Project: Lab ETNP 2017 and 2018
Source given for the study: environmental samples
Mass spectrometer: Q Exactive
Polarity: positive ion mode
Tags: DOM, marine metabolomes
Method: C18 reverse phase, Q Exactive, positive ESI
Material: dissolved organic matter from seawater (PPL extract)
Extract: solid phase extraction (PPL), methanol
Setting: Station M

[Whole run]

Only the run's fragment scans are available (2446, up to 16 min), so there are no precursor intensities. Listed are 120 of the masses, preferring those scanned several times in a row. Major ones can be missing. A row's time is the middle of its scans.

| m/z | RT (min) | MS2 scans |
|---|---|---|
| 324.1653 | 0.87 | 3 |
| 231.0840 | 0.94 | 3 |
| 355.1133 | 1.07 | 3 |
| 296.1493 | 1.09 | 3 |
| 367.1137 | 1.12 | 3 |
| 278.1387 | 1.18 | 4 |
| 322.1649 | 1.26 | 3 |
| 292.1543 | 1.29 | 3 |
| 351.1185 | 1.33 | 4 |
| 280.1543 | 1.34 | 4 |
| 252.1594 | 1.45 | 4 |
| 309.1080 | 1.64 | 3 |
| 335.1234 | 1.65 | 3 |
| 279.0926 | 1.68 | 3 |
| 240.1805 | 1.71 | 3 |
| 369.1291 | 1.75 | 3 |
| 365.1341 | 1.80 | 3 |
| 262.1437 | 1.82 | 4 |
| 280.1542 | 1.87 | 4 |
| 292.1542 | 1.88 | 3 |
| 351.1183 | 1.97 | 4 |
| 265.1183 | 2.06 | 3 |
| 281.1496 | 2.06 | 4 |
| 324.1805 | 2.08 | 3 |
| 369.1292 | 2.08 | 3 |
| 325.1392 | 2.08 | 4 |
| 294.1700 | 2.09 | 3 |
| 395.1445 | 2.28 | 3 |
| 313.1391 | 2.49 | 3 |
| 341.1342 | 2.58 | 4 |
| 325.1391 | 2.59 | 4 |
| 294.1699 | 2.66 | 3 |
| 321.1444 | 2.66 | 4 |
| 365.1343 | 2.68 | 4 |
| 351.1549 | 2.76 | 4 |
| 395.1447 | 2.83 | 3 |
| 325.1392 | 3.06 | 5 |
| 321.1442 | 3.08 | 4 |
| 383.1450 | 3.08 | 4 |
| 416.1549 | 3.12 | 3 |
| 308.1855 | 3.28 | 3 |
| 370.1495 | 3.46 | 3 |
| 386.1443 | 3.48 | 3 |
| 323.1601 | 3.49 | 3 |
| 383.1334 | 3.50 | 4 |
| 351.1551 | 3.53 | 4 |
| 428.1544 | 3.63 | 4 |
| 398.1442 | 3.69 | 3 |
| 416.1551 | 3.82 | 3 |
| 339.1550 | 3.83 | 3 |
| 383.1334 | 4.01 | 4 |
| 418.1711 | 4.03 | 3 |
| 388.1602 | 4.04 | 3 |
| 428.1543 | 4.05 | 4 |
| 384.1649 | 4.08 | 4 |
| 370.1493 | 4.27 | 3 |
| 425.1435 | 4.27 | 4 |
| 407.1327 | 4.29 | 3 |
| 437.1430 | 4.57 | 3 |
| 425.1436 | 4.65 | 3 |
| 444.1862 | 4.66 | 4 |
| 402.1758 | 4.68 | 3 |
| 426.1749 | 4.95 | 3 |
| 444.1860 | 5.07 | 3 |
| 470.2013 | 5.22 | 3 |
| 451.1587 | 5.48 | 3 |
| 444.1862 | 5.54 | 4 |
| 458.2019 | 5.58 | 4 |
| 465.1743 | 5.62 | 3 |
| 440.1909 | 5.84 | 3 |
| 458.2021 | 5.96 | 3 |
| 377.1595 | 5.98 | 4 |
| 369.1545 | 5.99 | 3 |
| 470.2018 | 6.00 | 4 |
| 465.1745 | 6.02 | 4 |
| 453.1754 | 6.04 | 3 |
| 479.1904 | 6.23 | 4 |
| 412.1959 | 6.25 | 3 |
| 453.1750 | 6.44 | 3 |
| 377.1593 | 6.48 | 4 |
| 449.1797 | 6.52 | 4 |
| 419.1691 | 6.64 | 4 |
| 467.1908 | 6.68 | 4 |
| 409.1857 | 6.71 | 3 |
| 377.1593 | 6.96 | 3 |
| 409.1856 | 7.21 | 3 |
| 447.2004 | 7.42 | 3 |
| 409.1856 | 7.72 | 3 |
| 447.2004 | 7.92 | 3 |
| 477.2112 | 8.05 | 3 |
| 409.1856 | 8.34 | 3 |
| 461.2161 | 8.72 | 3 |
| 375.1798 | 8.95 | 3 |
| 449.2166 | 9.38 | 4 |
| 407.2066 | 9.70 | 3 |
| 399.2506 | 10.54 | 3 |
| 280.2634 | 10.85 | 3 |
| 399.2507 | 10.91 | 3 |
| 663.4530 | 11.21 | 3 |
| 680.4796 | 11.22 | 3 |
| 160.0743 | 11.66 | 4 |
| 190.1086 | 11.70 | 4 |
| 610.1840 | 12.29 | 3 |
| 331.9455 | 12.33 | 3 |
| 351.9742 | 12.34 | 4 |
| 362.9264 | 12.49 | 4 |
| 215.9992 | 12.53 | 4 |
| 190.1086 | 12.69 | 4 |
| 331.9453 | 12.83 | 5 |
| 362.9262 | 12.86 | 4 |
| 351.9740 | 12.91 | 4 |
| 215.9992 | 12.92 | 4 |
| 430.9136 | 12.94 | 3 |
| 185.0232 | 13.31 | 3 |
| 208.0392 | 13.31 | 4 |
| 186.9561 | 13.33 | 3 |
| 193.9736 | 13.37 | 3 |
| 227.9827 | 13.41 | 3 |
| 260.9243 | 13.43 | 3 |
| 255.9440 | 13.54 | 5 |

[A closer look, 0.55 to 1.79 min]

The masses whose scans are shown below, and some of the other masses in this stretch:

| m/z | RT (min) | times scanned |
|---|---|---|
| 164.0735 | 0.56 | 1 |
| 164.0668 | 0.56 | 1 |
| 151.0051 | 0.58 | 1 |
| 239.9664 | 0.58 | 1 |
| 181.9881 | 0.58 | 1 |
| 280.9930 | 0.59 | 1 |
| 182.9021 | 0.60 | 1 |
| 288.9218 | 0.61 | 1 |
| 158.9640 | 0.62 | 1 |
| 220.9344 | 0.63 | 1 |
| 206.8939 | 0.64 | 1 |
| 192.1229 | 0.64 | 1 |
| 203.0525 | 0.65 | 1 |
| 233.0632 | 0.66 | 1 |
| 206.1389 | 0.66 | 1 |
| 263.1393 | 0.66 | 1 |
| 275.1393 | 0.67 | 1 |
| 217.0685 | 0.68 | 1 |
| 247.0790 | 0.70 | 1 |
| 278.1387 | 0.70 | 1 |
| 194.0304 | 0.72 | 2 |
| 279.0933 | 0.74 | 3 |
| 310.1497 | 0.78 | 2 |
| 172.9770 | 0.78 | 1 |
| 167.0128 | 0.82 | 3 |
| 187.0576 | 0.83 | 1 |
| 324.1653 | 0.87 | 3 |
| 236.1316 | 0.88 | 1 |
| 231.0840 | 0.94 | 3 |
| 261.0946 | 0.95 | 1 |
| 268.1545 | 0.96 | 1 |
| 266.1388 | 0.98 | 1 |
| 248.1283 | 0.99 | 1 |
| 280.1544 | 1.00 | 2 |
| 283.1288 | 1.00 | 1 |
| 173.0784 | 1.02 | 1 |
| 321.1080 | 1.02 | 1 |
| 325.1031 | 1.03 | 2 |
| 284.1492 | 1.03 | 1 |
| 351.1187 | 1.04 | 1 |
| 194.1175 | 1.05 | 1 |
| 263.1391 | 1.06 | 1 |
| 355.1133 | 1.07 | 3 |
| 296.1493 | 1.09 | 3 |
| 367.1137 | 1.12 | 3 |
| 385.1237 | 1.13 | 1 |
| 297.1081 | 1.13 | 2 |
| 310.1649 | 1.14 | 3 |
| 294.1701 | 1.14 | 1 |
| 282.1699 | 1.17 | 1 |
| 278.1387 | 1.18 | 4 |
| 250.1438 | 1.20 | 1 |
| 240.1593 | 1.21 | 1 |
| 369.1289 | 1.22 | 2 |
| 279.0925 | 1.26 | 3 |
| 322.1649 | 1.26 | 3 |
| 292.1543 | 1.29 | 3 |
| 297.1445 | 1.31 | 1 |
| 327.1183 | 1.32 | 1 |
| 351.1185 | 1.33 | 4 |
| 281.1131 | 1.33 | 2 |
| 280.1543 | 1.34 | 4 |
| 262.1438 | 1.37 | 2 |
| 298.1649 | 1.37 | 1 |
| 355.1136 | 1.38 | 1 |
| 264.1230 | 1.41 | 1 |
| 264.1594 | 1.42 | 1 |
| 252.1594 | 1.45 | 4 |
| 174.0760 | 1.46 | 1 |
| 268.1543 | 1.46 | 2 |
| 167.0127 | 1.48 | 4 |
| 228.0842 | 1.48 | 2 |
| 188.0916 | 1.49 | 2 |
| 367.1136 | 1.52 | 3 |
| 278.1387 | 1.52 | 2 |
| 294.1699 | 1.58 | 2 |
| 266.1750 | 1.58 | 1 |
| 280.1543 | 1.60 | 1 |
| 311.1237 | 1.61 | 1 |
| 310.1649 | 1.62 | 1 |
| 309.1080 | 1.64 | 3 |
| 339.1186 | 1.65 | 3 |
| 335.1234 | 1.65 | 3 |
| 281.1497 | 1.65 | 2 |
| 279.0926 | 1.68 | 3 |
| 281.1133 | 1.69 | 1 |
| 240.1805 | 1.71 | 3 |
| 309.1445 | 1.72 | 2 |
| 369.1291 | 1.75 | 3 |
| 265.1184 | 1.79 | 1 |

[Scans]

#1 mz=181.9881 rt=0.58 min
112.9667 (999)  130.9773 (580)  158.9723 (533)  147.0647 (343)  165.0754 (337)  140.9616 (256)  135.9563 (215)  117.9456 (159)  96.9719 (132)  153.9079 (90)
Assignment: Reads as inorganic or metal-containing ion. Confidence 0.80.

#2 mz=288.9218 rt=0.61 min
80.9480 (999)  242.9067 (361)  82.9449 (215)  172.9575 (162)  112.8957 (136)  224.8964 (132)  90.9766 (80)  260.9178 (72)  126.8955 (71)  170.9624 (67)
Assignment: Reads as inorganic or metal-containing ion. This scan alone may not settle the call. Confidence 0.78.

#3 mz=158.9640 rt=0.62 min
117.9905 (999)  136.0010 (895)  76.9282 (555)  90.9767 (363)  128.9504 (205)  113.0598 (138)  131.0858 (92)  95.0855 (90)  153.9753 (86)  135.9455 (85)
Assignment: Reads as salt cluster ion. This scan alone may not settle the call. Confidence 0.78.

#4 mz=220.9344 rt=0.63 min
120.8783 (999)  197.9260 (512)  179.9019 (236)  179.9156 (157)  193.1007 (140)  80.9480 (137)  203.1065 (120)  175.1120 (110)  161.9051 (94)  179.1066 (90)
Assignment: Reads as inorganic or metal-containing ion. This scan alone may not settle the call. Confidence 0.78.

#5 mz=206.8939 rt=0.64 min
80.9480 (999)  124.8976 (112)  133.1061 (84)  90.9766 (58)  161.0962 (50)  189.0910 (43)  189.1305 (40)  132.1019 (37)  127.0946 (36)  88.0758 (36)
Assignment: Reads as salt cluster ion (CHO2Cl2Na4+). Confidence 0.94.

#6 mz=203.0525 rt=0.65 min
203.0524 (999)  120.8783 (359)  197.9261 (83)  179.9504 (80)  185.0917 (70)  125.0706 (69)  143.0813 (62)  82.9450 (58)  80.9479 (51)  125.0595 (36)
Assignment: Composition C6H12NaO6+; not identified further. This scan alone may not settle the call.

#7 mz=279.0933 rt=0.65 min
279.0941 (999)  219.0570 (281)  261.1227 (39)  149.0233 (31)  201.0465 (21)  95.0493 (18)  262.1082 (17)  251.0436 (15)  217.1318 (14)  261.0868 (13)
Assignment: Best ion formula, uncertain: C18H16OP+.

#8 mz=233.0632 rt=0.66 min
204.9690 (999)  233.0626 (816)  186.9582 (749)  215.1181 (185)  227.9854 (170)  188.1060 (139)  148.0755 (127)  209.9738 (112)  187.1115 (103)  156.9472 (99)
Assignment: Best ion formula, uncertain: C7H14NaO7+. This scan alone may not settle the call.

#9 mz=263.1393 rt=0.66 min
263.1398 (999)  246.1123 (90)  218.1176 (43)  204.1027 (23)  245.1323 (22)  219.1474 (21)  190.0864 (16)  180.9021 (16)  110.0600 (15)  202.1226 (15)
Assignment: Best ion formula, uncertain: C14H19N2O3+. Confidence 0.57.
Peak formulas, by exact mass:
- m/z 110.0600 C6H8NO+ (C8H11NO2 lost)
- m/z 190.0864 C11H12NO2+ (C3H7NO lost)
- m/z 202.1226 C13H16NO+ (CH3NO2 lost)
- m/z 204.1027 C12H14NO2+ (C2H5NO lost)
- m/z 218.1176 C13H16NO2+ (CH3NO lost)
- m/z 246.1123 C14H16NO3+ (NH3 lost)
- m/z 263.1398 C14H19N2O3+ (precursor)

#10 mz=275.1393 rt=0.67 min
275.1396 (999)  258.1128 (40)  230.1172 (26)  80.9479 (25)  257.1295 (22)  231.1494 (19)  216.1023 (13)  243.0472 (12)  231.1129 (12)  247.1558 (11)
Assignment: Best ion formula, uncertain: C15H19N2O3+. Confidence 0.70.
Peak formulas, by exact mass:
- m/z 216.1023 C13H14NO2+ (C2H5NO lost)
- m/z 230.1172 C14H16NO2+ (CH3NO lost)
- m/z 231.1129 C13H15N2O2+ (C2H4O lost)
- m/z 231.1494 C14H19N2O+ (CO2 lost)
- m/z 258.1128 C15H16NO3+ (NH3 lost)
- m/z 275.1396 C15H19N2O3+ (precursor)

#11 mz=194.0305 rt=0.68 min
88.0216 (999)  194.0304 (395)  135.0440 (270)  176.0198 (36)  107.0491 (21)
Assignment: Ion C6H12NO2S2+, likely [M+H]+ of C6H11NO2S2; structure open. Confidence 0.90.
Peak formulas, by exact mass:
- m/z 88.0216 C3H6NS+ (C3H6O2S lost)
- m/z 194.0304 C6H12NO2S2+ (precursor)
Possible structures for C6H11NO2S2 [M+H]+ (probability):
- 3-(dimethylcarbamothioylsulfanyl)propanoic acid, CN(C)C(=S)SCCC(=O)O 9%
- 2-(dimethylcarbamothioylsulfanyl)propanoic acid, CC(SC(=S)N(C)C)C(=O)O 5%
- other 86%

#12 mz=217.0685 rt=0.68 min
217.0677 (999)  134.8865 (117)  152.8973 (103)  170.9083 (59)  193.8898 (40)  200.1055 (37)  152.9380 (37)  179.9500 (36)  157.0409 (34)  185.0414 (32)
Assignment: Best ion formula, uncertain: C7H14NaO6+. This scan alone may not settle the call.

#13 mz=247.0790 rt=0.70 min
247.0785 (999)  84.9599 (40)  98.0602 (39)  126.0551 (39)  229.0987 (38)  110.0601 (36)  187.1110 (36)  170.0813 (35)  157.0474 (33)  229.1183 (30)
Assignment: Best ion formula, uncertain: C8H16NaO7+. This scan alone may not settle the call.

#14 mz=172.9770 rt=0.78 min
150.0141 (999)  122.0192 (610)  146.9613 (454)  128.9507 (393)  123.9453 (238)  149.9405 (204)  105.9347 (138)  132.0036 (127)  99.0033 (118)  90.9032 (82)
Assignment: Reads as inorganic or metal-containing ion. Confidence 0.80.

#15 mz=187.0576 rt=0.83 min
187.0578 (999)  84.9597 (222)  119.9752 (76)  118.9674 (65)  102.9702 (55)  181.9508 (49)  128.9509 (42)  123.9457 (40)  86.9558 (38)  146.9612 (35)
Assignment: Reads as inorganic or metal-containing ion. Confidence 0.80.

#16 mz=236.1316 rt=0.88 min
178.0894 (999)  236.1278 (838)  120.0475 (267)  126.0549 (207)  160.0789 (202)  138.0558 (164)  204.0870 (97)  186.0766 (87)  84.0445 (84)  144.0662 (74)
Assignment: Tentative formulas, best first: C10H22NO3S+ 0.43.

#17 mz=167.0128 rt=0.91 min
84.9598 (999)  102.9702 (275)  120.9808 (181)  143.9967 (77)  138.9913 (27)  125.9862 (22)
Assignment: Reads as inorganic or metal-containing ion. Confidence 0.80.

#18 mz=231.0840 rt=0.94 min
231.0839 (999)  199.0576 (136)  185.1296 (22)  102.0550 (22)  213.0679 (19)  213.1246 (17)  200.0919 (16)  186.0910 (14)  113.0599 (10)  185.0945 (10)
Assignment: Ion C8H16NaO6+, likely [M+Na]+ of C8H16O6; structure open. This scan alone may not settle the call. Confidence 0.75.
Peak formulas, by exact mass:
- m/z 113.0599 C6H9O2+
- m/z 199.0576 C7H12NaO5+ (CH4O lost)
- m/z 231.0839 C8H16NaO6+ (precursor)

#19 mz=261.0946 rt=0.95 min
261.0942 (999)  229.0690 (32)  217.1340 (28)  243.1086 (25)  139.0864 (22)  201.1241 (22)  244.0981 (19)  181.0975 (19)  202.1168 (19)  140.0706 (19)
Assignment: Best ion formula, uncertain: C9H18NaO7+. This scan alone may not settle the call.

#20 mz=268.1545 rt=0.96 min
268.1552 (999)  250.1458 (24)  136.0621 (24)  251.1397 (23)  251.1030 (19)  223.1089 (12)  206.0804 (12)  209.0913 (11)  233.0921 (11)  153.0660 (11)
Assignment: Composition C14H22NO4+; not identified further. This scan alone may not settle the call.

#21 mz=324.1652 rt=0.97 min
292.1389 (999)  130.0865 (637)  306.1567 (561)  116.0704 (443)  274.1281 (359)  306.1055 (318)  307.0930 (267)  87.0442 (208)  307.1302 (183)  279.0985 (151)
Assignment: Ion C13H26NO8+, likely [M+H]+ of C13H25NO8; structure open. This scan alone may not settle the call. Confidence 0.89.
Peak formulas, by exact mass:
- m/z 87.0442 C4H7O2+
- m/z 116.0704 C5H10NO2+
- m/z 130.0865 C6H12NO2+ (C7H14O6 lost)
- m/z 274.1281 C12H20NO6+
- m/z 292.1389 C12H22NO7+ (CH4O lost)

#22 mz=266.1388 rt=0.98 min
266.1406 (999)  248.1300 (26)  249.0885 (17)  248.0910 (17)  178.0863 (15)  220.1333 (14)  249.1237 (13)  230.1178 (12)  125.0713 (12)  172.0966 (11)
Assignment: Mass differences fit 2 H2O to 230.1178, CH2O2 to 220.1333. By mass alone: 172.0966 C8H14NO3+.

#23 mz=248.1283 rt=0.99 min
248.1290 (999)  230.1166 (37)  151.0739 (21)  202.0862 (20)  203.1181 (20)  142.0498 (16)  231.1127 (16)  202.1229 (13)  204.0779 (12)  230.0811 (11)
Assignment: Composition C14H18NO3+; not identified further. Confidence 0.97.
Peak formulas, by exact mass:
- m/z 142.0498 C6H8NO3+ (C8H10 lost)
- m/z 202.0862 C12H12NO2+ (C2H6O lost)
- m/z 202.1229 C13H16NO+ (CH2O2 lost)
- m/z 204.0779 C12H12O3+•
- m/z 248.1290 C14H18NO3+ (precursor)

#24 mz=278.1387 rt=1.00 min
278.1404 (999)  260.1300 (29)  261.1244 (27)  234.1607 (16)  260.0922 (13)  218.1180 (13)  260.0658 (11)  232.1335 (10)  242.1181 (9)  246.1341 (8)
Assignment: Ion C15H20NO4+, likely [M+H]+ of C15H19NO4; structure open.

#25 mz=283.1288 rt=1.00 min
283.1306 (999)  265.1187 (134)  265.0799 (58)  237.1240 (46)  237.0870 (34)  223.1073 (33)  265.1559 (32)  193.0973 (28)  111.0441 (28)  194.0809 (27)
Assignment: Composition C13H19N2O5+; not identified further. This ion alone may not settle the call. Confidence 0.91.
Peak formulas, by exact mass:
- m/z 111.0441 C6H7O2+ (C7H12N2O3 lost)
- m/z 193.0973 C10H13N2O2+ (C3H6O3 lost)
- m/z 194.0809 C10H12NO3+ (C3H7NO2 lost)
- m/z 223.1073 C11H15N2O3+ (C2H4O2 lost)
- m/z 237.0870 C11H13N2O4+ (C2H6O lost)
- m/z 237.1240 C12H17N2O3+ (CH2O2 lost)
- m/z 265.1187 C13H17N2O4+ (H2O lost)
- m/z 283.1306 C13H19N2O5+ (precursor)

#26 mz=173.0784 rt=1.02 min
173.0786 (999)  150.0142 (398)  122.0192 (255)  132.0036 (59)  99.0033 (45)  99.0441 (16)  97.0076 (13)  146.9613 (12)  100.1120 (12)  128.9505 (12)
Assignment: Best ion formula, uncertain: C6H14NaO4+. This scan alone may not settle the call.

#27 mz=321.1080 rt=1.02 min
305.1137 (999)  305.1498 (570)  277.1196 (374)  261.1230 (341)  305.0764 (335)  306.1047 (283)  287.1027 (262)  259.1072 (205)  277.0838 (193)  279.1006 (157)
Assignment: Best ion formula, uncertain: C15H17N2O6+.

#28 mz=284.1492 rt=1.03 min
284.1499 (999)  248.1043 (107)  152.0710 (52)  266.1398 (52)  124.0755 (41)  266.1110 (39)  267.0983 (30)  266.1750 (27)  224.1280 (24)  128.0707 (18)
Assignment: Composition C14H22NO5+; not identified further. This scan alone may not settle the call. Confidence 0.97.
Peak formulas, by exact mass:
- m/z 124.0755 C7H10NO+ (C7H12O4 lost)
- m/z 128.0707 C6H10NO2+ (C8H12O3 lost)
- m/z 152.0710 C8H10NO2+ (C6H12O3 lost)
- m/z 224.1280 C12H18NO3+ (C2H4O2 lost)
- m/z 248.1043 C14H16O4+•
- m/z 284.1499 C14H22NO5+ (precursor)

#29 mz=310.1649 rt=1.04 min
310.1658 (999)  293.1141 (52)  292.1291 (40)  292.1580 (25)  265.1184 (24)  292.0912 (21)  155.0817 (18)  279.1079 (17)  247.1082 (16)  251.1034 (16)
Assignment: Best ion formula, uncertain: C16H24NO5+. This scan alone may not settle the call.

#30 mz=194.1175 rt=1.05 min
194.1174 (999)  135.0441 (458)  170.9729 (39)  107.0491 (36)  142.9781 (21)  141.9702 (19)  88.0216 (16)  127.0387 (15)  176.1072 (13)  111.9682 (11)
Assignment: [M]+ of C11H16NO2; a weak lead is (4-carboxyphenyl)methyl-trimethylazanium, C[N+](C)(C)Cc1ccc(C(=O)O)cc1 or something close to it. Confidence 0.51.
Peak formulas, by exact mass:
- m/z 107.0491 C7H7O+ (C4H9NO lost)
- m/z 135.0441 C8H7O2+ (C3H9N lost)
- m/z 194.1174 C11H16NO2+ (precursor)
Possible structures for C11H16NO2 [M]+ (probability):
- (4-carboxyphenyl)methyl-trimethylazanium, C[N+](C)(C)Cc1ccc(C(=O)O)cc1 33%
- (3-carboxyphenyl)methyl-trimethylazanium, C[N+](C)(C)Cc1cccc(C(=O)O)c1 6%
- other 61%

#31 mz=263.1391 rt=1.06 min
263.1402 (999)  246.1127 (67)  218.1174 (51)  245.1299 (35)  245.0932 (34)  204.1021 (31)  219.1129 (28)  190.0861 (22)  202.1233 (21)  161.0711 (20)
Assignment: Ion C14H19N2O3+, likely [M+H]+ of C14H18N2O3; structure open. Confidence 0.82.
Peak formulas, by exact mass:
- m/z 161.0711 C9H9N2O+ (C5H10O2 lost)
- m/z 190.0861 C11H12NO2+ (C3H7NO lost)
- m/z 202.1233 C13H16NO+ (CH3NO2 lost)
- m/z 204.1021 C12H14NO2+ (C2H5NO lost)
- m/z 218.1174 C13H16NO2+ (CH3NO lost)
- m/z 219.1129 C12H15N2O2+ (C2H4O lost)
- m/z 246.1127 C14H16NO3+ (NH3 lost)
- m/z 263.1402 C14H19N2O3+ (precursor)

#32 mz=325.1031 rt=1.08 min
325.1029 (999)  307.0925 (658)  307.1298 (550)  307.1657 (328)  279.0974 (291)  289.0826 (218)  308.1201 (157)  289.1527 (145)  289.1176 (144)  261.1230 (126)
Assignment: Ion C14H17N2O7+, likely [M+H]+ of C14H16N2O7; structure open. Confidence 0.72.
Peak formulas, by exact mass:
- m/z 279.0974 C13H15N2O5+ (CH2O2 lost)
- m/z 289.0826 C14H13N2O5+ (2 H2O lost)
- m/z 307.0925 C14H15N2O6+ (H2O lost)
- m/z 325.1029 C14H17N2O7+ (precursor)

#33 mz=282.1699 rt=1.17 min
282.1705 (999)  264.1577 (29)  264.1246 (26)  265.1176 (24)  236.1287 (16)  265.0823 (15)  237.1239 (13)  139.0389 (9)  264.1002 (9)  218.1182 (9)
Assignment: Ion C15H24NO4+, likely [M+H]+ of C15H23NO4; structure open.

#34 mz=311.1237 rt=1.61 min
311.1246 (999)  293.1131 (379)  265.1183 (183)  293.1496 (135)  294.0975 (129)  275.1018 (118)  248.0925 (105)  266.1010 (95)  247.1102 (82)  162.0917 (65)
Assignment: Ion C14H19N2O6+, likely [M+H]+ of C14H18N2O6; structure open. Confidence 0.85.
Peak formulas, by exact mass:
- m/z 162.0917 C10H12NO+ (C4H7NO5 lost)
- m/z 248.0925 C13H14NO4+ (CH5NO2 lost)
- m/z 265.1183 C13H17N2O4+ (CH2O2 lost)
- m/z 275.1018 C14H15N2O4+ (2 H2O lost)
- m/z 293.1131 C14H17N2O5+ (H2O lost)
- m/z 294.0975 C14H16NO6+ (NH3 lost)
- m/z 311.1246 C14H19N2O6+ (precursor)

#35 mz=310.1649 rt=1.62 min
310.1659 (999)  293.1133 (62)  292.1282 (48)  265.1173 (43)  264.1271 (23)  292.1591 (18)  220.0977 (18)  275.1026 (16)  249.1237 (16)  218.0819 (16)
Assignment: Best ion formula, uncertain: C16H24NO5+. This scan alone may not settle the call.

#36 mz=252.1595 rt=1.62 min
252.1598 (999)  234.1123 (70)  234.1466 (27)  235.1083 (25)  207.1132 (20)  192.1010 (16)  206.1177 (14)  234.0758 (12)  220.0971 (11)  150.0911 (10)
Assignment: Composition C14H22NO3+; not identified further. This scan alone may not settle the call.

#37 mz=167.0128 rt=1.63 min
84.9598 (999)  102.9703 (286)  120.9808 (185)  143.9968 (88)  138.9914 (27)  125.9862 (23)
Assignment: Reads as inorganic or metal-containing ion. Confidence 0.80.

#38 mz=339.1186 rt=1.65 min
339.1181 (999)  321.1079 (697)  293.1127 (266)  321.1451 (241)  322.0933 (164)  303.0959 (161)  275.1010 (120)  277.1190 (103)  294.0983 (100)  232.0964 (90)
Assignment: Ion C15H19N2O7+, likely [M+H]+ of C15H18N2O7; structure open. Confidence 0.85.
Peak formulas, by exact mass:
- m/z 232.0964 C13H14NO3+ (C2H5NO4 lost)
- m/z 277.1190 C14H17N2O4+ (CH2O3 lost)
- m/z 293.1127 C14H17N2O5+ (CH2O2 lost)
- m/z 321.1079 C15H17N2O6+ (H2O lost)
- m/z 339.1181 C15H19N2O7+ (precursor)

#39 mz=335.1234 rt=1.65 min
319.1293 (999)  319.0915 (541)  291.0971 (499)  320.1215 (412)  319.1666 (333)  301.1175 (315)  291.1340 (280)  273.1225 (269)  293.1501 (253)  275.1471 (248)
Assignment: Composition C16H19N2O6+; not identified further. This scan alone may not settle the call. Confidence 0.94.
Peak formulas, by exact mass:
- m/z 273.1225 C15H17N2O3+ (CH2O3 lost)
- m/z 291.0971 C14H15N2O5+ (C2H4O lost)
- m/z 291.1340 C15H19N2O4+ (CO2 lost)

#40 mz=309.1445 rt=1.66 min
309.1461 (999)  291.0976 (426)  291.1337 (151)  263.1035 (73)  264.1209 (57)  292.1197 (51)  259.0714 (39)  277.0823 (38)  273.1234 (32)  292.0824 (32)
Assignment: Composition C15H21N2O5+; not identified further.

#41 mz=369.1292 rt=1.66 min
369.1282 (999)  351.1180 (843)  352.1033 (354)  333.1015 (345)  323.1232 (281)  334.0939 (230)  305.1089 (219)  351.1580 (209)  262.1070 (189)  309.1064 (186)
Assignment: Composition C16H21N2O8+; not identified further. This scan alone may not settle the call. Confidence 0.92.
Peak formulas, by exact mass:
- m/z 262.1070 C14H16NO4+ (C2H5NO4 lost)
- m/z 323.1232 C15H19N2O6+ (CH2O2 lost)
- m/z 351.1180 C16H19N2O7+ (H2O lost)
- m/z 352.1033 C16H18NO8+ (NH3 lost)
- m/z 369.1282 C16H21N2O8+ (precursor)

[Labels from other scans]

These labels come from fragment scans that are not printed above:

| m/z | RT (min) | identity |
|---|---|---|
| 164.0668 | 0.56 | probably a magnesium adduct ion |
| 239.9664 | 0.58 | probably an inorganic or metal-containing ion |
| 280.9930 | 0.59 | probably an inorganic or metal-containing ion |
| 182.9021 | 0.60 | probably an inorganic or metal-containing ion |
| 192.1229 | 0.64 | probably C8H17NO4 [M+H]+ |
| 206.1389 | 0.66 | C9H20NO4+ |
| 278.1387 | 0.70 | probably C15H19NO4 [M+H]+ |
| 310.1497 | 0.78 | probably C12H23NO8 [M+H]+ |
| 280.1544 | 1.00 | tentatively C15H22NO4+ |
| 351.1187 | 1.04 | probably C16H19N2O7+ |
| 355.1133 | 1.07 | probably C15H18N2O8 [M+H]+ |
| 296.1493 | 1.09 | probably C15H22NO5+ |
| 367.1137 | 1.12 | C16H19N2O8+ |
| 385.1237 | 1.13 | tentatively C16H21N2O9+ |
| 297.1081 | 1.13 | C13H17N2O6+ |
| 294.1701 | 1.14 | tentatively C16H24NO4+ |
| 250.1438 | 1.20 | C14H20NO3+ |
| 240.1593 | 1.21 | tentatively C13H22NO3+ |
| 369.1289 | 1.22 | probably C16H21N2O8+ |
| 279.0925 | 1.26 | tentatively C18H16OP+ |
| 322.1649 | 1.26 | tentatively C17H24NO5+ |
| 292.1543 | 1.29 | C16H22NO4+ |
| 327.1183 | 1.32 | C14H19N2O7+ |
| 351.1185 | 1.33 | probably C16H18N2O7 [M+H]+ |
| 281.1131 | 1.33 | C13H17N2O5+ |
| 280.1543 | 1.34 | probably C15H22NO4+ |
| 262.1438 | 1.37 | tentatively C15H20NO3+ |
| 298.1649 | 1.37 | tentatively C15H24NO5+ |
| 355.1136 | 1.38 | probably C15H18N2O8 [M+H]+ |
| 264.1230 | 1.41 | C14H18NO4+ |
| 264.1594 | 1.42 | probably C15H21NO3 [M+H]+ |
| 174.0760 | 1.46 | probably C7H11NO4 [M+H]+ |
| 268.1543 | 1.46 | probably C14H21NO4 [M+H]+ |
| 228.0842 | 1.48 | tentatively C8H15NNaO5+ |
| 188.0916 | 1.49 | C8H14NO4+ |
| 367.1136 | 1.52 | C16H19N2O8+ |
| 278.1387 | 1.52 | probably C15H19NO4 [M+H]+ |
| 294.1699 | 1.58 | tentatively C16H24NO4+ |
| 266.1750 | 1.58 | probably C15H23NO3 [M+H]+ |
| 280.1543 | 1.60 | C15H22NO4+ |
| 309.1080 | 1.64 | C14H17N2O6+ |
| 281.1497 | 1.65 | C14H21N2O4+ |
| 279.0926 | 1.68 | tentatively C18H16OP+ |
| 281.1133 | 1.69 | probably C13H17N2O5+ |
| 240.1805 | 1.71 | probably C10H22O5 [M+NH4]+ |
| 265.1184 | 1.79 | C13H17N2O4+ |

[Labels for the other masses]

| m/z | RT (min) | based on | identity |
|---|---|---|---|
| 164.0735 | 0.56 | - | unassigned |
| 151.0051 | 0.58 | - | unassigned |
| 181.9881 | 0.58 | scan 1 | probably an inorganic or metal-containing ion |
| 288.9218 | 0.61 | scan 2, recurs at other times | probably an inorganic or metal-containing ion (perhaps background, or a peak's tail) |
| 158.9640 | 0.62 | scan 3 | probably a salt cluster ion |
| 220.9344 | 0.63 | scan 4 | probably an inorganic or metal-containing ion |
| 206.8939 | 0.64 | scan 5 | probably a salt cluster ion |
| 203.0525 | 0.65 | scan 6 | probably C6H12NaO6+ |
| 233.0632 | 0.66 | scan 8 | tentatively C7H14NaO7+ |
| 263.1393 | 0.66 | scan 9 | tentatively C14H19N2O3+ |
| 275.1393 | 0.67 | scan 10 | tentatively C15H19N2O3+ |
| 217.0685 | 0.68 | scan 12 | tentatively C7H14NaO6+ |
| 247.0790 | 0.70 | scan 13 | tentatively C8H16NaO7+ |
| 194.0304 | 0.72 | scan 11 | probably C6H11NO2S2 [M+H]+ |
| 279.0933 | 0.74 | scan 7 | tentatively C18H16OP+ |
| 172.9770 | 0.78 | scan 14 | probably an inorganic or metal-containing ion |
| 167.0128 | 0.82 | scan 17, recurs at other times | probably an inorganic or metal-containing ion (perhaps background, or a peak's tail) |
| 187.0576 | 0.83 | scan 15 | probably an inorganic or metal-containing ion |
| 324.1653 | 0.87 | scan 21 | probably C13H25NO8 [M+H]+ |
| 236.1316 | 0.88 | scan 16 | unassigned |
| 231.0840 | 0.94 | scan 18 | probably C8H16O6 [M+Na]+ |
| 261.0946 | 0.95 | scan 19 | tentatively C9H18NaO7+ |
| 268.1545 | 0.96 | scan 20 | probably C14H22NO4+ |
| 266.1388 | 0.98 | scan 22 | unassigned |
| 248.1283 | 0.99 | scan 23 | C14H18NO3+ |
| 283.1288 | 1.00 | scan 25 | probably C13H19N2O5+ |
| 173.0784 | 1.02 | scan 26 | tentatively C6H14NaO4+ |
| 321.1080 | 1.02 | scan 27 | tentatively C15H17N2O6+ |
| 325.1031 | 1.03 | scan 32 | probably C14H16N2O7 [M+H]+ |
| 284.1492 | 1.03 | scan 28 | probably C14H22NO5+ |
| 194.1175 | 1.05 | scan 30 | tentatively (4-carboxyphenyl)methyl-trimethylazanium or an isomer, C11H16NO2 [M]+, usually a lab contaminant |
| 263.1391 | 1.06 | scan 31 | probably C14H18N2O3 [M+H]+ |
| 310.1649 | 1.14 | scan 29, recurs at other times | tentatively C16H24NO5+ (perhaps background, or a peak's tail) |
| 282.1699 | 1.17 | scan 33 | probably C15H23NO4 [M+H]+ |
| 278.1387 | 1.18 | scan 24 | probably C15H19NO4 [M+H]+ |
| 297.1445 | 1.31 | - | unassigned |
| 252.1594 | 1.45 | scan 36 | probably C14H22NO3+ |
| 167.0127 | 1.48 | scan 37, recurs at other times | probably an inorganic or metal-containing ion (perhaps background, or a peak's tail) |
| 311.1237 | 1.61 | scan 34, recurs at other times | probably C14H18N2O6 [M+H]+ (perhaps background, or a peak's tail) |
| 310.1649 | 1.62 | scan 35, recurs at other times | tentatively C16H24NO5+ (perhaps background, or a peak's tail) |
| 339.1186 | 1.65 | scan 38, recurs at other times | probably C15H18N2O7 [M+H]+ (perhaps background, or a peak's tail) |
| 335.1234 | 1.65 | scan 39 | probably C16H19N2O6+ |
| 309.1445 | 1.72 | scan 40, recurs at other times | probably C15H21N2O5+ (perhaps background, or a peak's tail) |
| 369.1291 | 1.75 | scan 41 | probably C16H21N2O8+ |